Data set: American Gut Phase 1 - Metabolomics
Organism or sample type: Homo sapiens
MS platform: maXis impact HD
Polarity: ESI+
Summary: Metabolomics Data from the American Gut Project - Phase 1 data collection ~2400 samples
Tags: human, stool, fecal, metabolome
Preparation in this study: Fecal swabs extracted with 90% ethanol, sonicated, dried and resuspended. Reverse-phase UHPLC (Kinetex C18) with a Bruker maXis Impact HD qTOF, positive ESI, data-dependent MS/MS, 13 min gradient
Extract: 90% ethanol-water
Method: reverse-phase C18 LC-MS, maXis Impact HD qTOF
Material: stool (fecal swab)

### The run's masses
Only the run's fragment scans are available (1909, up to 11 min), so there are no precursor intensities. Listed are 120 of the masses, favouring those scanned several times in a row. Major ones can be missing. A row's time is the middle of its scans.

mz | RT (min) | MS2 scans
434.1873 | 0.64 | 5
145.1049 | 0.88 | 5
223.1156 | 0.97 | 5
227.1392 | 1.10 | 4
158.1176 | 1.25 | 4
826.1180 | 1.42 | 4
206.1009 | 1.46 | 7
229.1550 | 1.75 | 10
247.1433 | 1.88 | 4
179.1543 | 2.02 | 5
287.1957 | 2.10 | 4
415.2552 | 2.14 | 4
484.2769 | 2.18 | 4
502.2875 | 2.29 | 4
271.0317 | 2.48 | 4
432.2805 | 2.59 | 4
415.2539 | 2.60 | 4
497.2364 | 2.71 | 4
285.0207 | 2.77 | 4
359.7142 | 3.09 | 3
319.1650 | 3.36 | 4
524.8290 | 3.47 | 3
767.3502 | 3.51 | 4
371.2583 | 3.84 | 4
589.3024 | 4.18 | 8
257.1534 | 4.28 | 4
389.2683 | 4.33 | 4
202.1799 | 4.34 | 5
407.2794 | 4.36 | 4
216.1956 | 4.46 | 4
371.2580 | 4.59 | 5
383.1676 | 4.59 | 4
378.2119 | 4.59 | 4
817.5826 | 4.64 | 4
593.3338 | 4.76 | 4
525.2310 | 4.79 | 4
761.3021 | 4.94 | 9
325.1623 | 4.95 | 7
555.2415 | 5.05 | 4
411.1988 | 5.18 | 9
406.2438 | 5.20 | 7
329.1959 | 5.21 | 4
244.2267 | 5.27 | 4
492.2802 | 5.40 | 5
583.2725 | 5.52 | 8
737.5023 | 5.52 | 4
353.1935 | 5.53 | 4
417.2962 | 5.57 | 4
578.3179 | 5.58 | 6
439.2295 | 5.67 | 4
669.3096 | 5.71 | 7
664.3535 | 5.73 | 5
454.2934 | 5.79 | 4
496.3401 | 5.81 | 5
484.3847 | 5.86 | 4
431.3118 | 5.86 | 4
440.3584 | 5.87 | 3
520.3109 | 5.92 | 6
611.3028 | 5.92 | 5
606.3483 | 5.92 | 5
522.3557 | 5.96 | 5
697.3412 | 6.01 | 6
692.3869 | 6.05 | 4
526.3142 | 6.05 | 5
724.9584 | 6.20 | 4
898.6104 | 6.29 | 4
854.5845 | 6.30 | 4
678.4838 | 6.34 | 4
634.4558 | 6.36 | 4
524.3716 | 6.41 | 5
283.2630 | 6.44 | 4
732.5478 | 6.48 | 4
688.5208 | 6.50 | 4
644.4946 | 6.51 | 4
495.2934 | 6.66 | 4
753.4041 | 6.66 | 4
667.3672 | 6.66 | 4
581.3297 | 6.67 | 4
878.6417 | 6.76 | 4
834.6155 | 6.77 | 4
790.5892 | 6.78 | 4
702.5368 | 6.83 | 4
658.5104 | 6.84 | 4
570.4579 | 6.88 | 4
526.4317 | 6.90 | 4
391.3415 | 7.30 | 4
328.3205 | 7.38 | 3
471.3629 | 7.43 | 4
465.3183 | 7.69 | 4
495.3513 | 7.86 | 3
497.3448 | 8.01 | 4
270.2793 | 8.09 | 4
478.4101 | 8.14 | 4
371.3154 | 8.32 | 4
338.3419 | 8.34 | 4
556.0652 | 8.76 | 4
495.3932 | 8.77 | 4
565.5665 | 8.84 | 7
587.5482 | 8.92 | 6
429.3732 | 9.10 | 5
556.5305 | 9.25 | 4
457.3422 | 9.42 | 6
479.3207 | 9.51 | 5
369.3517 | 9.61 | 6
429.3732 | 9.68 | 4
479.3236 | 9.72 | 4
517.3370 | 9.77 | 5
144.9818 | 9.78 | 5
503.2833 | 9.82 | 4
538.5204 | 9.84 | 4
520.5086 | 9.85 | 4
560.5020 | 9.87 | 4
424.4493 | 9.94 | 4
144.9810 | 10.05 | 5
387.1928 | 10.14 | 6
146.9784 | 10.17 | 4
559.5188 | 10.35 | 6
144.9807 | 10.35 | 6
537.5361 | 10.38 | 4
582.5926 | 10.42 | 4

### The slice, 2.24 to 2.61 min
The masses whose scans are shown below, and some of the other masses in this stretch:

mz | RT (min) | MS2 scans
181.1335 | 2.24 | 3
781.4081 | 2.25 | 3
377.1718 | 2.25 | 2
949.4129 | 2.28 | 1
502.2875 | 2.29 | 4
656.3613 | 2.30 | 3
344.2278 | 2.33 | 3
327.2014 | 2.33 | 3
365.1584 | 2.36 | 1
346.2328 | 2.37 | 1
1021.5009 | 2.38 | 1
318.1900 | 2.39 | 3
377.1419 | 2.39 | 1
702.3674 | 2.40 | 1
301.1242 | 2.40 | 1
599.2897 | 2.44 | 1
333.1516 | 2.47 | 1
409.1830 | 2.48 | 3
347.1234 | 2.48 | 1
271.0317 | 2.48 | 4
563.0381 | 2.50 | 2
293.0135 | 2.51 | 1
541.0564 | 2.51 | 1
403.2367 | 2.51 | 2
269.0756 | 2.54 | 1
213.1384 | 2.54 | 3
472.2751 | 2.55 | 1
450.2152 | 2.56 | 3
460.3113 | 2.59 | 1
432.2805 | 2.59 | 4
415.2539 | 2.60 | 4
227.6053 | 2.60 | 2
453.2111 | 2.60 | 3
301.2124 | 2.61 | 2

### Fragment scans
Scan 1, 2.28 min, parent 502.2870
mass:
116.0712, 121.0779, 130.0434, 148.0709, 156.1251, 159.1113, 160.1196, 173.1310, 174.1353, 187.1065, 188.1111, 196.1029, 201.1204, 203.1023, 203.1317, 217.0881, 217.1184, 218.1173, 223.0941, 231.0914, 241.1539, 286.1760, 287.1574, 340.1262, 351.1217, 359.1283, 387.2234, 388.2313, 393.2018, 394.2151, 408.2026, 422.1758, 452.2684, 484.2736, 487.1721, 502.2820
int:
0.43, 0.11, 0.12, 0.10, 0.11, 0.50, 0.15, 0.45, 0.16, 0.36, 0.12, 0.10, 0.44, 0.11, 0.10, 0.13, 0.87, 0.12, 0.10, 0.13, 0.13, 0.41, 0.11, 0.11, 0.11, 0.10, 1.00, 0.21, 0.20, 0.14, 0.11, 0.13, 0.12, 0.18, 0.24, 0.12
Tentative composition C22H40N5O8+.

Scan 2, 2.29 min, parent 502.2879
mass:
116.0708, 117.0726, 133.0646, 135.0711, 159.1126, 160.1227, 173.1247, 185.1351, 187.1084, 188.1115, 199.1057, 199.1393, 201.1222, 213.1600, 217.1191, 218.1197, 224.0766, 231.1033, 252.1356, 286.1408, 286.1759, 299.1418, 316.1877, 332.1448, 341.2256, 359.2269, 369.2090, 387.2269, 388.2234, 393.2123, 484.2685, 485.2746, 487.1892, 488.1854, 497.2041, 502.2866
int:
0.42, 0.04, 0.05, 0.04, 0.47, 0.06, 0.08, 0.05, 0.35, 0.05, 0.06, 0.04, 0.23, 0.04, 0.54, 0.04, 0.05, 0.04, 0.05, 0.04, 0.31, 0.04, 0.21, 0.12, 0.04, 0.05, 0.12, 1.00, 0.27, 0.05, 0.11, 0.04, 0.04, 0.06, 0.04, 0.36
Assigned ions: 217.1191 C9H17N2O4+, 187.1084 C8H15N2O3+, 159.1126 C7H15N2O2+, 116.0708 C5H10NO2+. Likely formula C22H39N5O8 ([M+H]+, ion C22H40N5O8+). Class: Carboxylic acids and derivatives.
Possible structures for C22H39N5O8 [M+H]+ (probability):
- CC(C)C(NC(=O)C(N)CO)C(=O)NC(C(=O)NC(C(=O)N1CCCC1C(=O)O)C(C)O)C(C)C, p=34%
- not listed, p=66%

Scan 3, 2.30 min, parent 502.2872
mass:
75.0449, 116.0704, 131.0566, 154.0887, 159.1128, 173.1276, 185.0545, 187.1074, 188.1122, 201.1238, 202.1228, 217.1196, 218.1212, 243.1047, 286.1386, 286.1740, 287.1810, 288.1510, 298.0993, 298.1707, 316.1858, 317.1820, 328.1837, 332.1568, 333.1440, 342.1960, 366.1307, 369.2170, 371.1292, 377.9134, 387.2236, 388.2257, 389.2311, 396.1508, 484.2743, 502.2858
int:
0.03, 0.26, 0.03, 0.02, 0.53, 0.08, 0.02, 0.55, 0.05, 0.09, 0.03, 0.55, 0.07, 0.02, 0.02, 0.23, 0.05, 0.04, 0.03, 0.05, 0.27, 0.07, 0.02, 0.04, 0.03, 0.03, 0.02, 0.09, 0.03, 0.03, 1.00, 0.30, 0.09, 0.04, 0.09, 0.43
Assigned product ions: 387.2236 C17H31N4O6+, 187.1074 C8H15N2O3+. Likely formula C22H39N5O8 ([M+H]+, ion C22H40N5O8+). Class: Carboxylic acids and derivatives.
Possible structures for C22H39N5O8 [M+H]+ (probability):
- CC(C)C(NC(=O)C(N)CO)C(=O)NC(C(=O)NC(C(=O)N1CCCC1C(=O)O)C(C)O)C(C)C, p=34%
- not listed, p=66%

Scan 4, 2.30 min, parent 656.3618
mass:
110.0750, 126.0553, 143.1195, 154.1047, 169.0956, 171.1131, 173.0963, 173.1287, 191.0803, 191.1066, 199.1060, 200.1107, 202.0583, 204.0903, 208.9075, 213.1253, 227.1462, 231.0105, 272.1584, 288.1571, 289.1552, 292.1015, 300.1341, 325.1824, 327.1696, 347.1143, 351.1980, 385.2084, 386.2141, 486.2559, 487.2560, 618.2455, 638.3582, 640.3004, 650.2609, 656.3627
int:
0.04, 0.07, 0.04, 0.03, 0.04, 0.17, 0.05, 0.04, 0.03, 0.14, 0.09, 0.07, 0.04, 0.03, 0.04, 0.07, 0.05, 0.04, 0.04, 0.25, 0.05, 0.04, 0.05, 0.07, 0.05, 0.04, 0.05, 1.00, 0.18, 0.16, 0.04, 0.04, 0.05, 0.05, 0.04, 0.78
Fragments with one fitting formula: 171.1131 C8H15N2O2+, 126.0553 C6H8NO2+.

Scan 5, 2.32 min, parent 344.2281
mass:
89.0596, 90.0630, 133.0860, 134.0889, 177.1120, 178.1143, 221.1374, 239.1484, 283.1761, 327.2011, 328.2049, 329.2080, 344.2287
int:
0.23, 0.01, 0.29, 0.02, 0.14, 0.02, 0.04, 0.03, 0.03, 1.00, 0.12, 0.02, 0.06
Assigned product ions: 327.2011 C14H31O8+, 177.1120 C8H17O4+, 133.0860 C6H13O3+, 89.0596 C4H9O2+. Best structure, with high confidence: heptaethylene glycol, OCCOCCOCCOCCOCCOCCOCCO (C14H30O8, [M+NH4]+). Class: Organooxygen compounds.
Possible structures for C14H30O8 [M+NH4]+ (probability):
- heptaethylene glycol, OCCOCCOCCOCCOCCOCCOCCO, p=97%
- not listed, p=3%

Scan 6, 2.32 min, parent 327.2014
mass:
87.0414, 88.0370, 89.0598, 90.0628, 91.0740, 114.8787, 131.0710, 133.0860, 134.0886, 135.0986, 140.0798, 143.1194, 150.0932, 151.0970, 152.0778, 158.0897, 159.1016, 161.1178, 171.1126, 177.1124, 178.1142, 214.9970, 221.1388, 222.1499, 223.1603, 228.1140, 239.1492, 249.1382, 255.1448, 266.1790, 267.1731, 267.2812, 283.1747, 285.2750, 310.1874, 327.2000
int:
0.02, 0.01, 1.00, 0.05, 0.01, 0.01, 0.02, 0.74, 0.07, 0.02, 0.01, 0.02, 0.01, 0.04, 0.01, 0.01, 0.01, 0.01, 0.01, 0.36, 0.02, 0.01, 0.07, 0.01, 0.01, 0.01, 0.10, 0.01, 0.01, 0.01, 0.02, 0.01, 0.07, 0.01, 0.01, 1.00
Comes out with scan 5, and together they fit one molecule, C14H30O8, as [M+NH4]+ there and [M+H]+ here. So this ion is probably C14H31O8+.

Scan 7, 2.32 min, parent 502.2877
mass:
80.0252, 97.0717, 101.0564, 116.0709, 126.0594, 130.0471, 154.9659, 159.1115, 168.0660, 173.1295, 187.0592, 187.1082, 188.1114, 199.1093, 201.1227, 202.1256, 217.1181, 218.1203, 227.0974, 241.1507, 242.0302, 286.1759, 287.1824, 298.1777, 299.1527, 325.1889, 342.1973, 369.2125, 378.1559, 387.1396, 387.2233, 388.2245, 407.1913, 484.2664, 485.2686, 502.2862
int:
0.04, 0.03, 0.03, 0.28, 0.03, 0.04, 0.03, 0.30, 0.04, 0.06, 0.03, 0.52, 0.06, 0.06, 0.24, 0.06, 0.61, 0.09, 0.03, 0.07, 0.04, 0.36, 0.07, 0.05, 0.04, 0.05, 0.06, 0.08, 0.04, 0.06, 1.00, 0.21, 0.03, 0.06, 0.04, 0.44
Likely formula C22H39N5O8 ([M+H]+, ion C22H40N5O8+). Class: Carboxylic acids and derivatives.
Possible structures for C22H39N5O8 [M+H]+ (probability):
- CC(C)C(NC(=O)C(N)CO)C(=O)NC(C(=O)NC(C(=O)N1CCCC1C(=O)O)C(C)O)C(C)C, p=34%
- not listed, p=66%

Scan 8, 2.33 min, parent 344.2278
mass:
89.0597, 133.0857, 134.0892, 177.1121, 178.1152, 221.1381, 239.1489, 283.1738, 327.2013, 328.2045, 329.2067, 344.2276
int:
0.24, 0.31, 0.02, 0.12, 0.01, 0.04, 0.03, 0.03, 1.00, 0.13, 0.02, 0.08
Best structure, with high confidence: heptaethylene glycol, OCCOCCOCCOCCOCCOCCOCCO (C14H30O8, [M+NH4]+). Class: Organooxygen compounds.
Possible structures for C14H30O8 [M+NH4]+ (probability):
- heptaethylene glycol, OCCOCCOCCOCCOCCOCCOCCO, p=97%
- not listed, p=3%

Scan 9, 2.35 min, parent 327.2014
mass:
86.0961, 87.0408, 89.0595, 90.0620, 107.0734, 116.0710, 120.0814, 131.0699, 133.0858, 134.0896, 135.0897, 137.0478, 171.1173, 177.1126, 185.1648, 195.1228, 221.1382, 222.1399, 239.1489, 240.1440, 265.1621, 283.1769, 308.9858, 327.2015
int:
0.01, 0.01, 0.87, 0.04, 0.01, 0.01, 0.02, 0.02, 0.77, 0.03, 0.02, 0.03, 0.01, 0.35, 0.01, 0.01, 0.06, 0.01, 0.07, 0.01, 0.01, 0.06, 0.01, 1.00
Comes out with scan 5, and the two masses fit one molecule, C14H30O8, as [M+NH4]+ there and [M+H]+ here. That would make the ion C14H31O8+.

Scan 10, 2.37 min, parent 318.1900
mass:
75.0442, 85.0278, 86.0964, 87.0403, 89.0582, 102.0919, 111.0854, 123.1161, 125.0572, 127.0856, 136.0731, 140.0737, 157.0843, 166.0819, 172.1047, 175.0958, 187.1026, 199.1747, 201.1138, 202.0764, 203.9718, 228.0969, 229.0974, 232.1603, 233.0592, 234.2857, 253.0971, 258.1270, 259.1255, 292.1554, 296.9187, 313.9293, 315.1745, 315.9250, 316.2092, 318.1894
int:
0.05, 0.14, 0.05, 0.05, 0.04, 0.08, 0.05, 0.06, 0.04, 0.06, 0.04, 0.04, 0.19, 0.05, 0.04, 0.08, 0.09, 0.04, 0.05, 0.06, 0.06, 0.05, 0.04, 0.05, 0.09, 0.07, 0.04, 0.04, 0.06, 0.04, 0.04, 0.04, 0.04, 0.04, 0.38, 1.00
Tentative composition C15H28NO6+. A better scan would help confirm this.

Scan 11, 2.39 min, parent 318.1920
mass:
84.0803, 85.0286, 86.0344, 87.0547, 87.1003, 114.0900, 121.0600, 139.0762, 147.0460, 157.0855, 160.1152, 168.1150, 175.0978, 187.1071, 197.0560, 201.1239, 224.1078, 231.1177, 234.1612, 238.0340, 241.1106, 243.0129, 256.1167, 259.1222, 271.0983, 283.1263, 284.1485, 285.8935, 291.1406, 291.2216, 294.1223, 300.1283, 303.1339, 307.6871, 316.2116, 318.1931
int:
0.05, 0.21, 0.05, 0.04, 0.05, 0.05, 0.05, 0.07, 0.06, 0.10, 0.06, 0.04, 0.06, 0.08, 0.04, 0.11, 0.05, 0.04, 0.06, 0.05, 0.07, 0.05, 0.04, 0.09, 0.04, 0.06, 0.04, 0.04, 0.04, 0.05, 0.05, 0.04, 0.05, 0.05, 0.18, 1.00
Fragments with one fitting formula: 157.0855 C8H13O3+, 87.0547 C3H7N2O+, 85.0286 C4H5O2+, 84.0803 C5H10N+. Often a marker: 84.0803 (lysine or pipecolate immonium); isomers are possible.

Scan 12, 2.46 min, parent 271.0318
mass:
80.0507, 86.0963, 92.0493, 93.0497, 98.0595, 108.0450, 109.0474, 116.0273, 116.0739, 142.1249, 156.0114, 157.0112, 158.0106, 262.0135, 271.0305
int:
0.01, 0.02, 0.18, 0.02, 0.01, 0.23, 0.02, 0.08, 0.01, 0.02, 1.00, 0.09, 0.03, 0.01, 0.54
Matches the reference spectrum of sulfamethizole. Formula C9H10N4O2S2, ion [M+H]+, structure Cc1nnc(NS(=O)(=O)c2ccc(N)cc2)s1. Belongs to Benzenoids / Benzene and substituted derivatives.

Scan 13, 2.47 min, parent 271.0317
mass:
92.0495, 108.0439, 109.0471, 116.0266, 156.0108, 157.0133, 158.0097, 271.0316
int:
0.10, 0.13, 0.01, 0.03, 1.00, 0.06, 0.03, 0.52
Assigned product ions: 158.0097 C6H8NS2+, 156.0108 C6H6NO2S+, 116.0266 C3H6N3S+, 108.0439 C6H6NO+, 92.0495 C6H6N+. Putatively sulfamethizole (C9H10N4O2S2, [M+H]+): Cc1nnc(NS(=O)(=O)c2ccc(N)cc2)s1

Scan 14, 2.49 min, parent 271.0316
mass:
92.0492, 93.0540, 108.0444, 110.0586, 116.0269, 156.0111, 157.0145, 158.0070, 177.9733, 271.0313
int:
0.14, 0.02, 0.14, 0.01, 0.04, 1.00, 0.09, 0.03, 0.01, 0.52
Peaks explained: 156.0111 C6H6NO2S+, 108.0444 C6H6NO+. [M+H]+ of sulfamethizole (C9H10N4O2S2); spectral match. Cc1nnc(NS(=O)(=O)c2ccc(N)cc2)s1. Class: Benzenoids / Benzene and substituted derivatives.

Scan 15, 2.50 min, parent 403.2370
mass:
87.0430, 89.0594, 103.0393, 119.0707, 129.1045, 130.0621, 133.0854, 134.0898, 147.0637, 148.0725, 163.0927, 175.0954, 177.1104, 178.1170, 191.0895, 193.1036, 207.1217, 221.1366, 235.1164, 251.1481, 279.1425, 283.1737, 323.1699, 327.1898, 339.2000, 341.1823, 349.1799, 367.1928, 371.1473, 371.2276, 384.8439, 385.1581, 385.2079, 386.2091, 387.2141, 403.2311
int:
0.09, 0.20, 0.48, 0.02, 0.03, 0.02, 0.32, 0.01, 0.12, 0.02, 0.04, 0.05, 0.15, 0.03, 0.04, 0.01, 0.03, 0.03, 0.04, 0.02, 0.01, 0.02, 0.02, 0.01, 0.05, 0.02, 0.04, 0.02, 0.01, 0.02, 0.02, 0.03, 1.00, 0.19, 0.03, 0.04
Probably not a sample metabolite as such: magnesium adduct ion, MgC14H36N4O6Na+.

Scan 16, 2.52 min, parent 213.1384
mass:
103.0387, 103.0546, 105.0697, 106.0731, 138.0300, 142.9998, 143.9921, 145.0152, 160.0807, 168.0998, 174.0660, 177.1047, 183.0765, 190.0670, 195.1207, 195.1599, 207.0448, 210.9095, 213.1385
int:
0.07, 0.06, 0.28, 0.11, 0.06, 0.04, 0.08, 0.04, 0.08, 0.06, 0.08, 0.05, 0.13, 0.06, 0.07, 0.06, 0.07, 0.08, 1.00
Tentative composition C14H17N2+.

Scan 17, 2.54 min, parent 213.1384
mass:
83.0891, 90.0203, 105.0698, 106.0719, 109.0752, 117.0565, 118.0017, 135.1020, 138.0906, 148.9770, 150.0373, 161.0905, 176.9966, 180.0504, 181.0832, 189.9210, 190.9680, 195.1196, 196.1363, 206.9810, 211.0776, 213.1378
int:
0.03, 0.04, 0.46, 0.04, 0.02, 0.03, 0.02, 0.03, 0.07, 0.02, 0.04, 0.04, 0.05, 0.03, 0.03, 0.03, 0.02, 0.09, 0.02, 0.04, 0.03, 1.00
Fragment formulas: 109.0752 C6H9N2+, 105.0698 C8H9+. Likely formula C14H16N2 ([M+H]+, ion C14H17N2+).
Possible structures for C14H17N2 [M]+ (probability):
- 4-methyl-1-[(2-methylphenyl)methyl]pyridin-1-ium-2-amine, Cc1cc[n+](Cc2ccccc2C)c(N)c1, p=16%
- 4-methyl-1-[(3-methylphenyl)methyl]pyridin-1-ium-2-amine, Cc1cccc(C[n+]2ccc(C)cc2N)c1, p=14%
- 3-methyl-1-[(3-methylphenyl)methyl]pyridin-1-ium-2-amine, Cc1cccc(C[n+]2cccc(C)c2N)c1, p=13%
- 3-methyl-1-[(2-methylphenyl)methyl]pyridin-1-ium-2-amine, Cc1ccccc1C[n+]1cccc(C)c1N, p=11%
- not listed, p=46%

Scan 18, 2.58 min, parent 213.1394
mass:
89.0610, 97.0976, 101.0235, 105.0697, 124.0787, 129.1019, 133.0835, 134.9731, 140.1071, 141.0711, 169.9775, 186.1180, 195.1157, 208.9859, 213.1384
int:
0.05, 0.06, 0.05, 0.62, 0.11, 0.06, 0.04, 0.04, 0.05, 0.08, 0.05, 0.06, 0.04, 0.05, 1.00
Likely formula C14H16N2 ([M+H]+, ion C14H17N2+). A better scan would help confirm this.
Possible structures for C14H17N2 [M]+ (probability):
- 4-methyl-1-[(2-methylphenyl)methyl]pyridin-1-ium-2-amine, Cc1cc[n+](Cc2ccccc2C)c(N)c1, p=10%
- 4-methyl-1-[(3-methylphenyl)methyl]pyridin-1-ium-2-amine, Cc1cccc(C[n+]2ccc(C)cc2N)c1, p=9%
- 3-methyl-1-[(3-methylphenyl)methyl]pyridin-1-ium-2-amine, Cc1cccc(C[n+]2cccc(C)c2N)c1, p=8%
- 3-methyl-1-[(2-methylphenyl)methyl]pyridin-1-ium-2-amine, Cc1ccccc1C[n+]1cccc(C)c1N, p=7%
- not listed, p=66%

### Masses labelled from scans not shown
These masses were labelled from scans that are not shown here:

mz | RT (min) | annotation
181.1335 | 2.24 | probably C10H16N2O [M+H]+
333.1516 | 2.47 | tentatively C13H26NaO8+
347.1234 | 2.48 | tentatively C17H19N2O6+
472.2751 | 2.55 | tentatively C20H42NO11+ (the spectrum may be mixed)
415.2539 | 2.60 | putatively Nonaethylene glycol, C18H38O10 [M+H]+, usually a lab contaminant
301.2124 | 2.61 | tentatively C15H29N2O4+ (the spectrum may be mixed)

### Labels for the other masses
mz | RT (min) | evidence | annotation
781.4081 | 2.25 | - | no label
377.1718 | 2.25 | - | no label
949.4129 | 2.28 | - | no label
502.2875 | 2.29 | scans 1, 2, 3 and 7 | probably C22H39N5O8 [M+H]+
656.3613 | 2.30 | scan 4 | no label
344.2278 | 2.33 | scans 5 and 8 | heptaethylene glycol, C14H30O8 [M+NH4]+, usually a lab contaminant
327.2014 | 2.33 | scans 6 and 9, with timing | probably [M+H]+ of the molecule that gives 344.2278 (heptaethylene glycol), usually a lab contaminant
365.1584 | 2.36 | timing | probably [M+K]+ of the molecule that gives 344.2278 (heptaethylene glycol), usually a lab contaminant
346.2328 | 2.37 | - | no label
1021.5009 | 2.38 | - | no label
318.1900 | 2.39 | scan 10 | tentatively C15H28NO6+
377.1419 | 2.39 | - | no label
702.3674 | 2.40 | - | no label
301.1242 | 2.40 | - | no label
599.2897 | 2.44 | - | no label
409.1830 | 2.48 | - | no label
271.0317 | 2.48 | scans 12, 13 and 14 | putatively sulfamethizole, C9H10N4O2S2 [M+H]+, often an added standard
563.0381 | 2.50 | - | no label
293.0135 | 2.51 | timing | probably [M+Na]+ of the molecule that gives 271.0317 (putatively sulfamethizole), often an added standard
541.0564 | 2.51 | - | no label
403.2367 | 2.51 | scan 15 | probably a magnesium adduct ion
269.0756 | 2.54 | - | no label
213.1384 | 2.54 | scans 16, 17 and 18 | probably C14H16N2 [M+H]+
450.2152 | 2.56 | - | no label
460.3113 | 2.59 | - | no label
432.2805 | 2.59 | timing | probably [M+NH4]+ of the molecule that gives 415.2539 (putatively Nonaethylene glycol), usually a lab contaminant
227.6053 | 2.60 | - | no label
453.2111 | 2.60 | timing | probably [M+K]+ of the molecule that gives 415.2539 (putatively Nonaethylene glycol), usually a lab contaminant

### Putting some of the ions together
- At 2.33 min, 3 masses probably come from one molecule, heptaethylene glycol (C14H30O8), usually a lab contaminant: 344.2278 [M+NH4]+, 327.2014 [M+H]+ and 365.1584 [M+K]+.
- At 2.48 min, 2 masses probably come from one molecule, putatively sulfamethizole (C9H10N4O2S2), often an added standard: 271.0317 [M+H]+ and 293.0135 [M+Na]+.
- At 2.60 min, 3 masses probably come from one molecule, putatively Nonaethylene glycol (C18H38O10), usually a lab contaminant: 415.2539 [M+H]+, 432.2805 [M+NH4]+ and 453.2111 [M+K]+.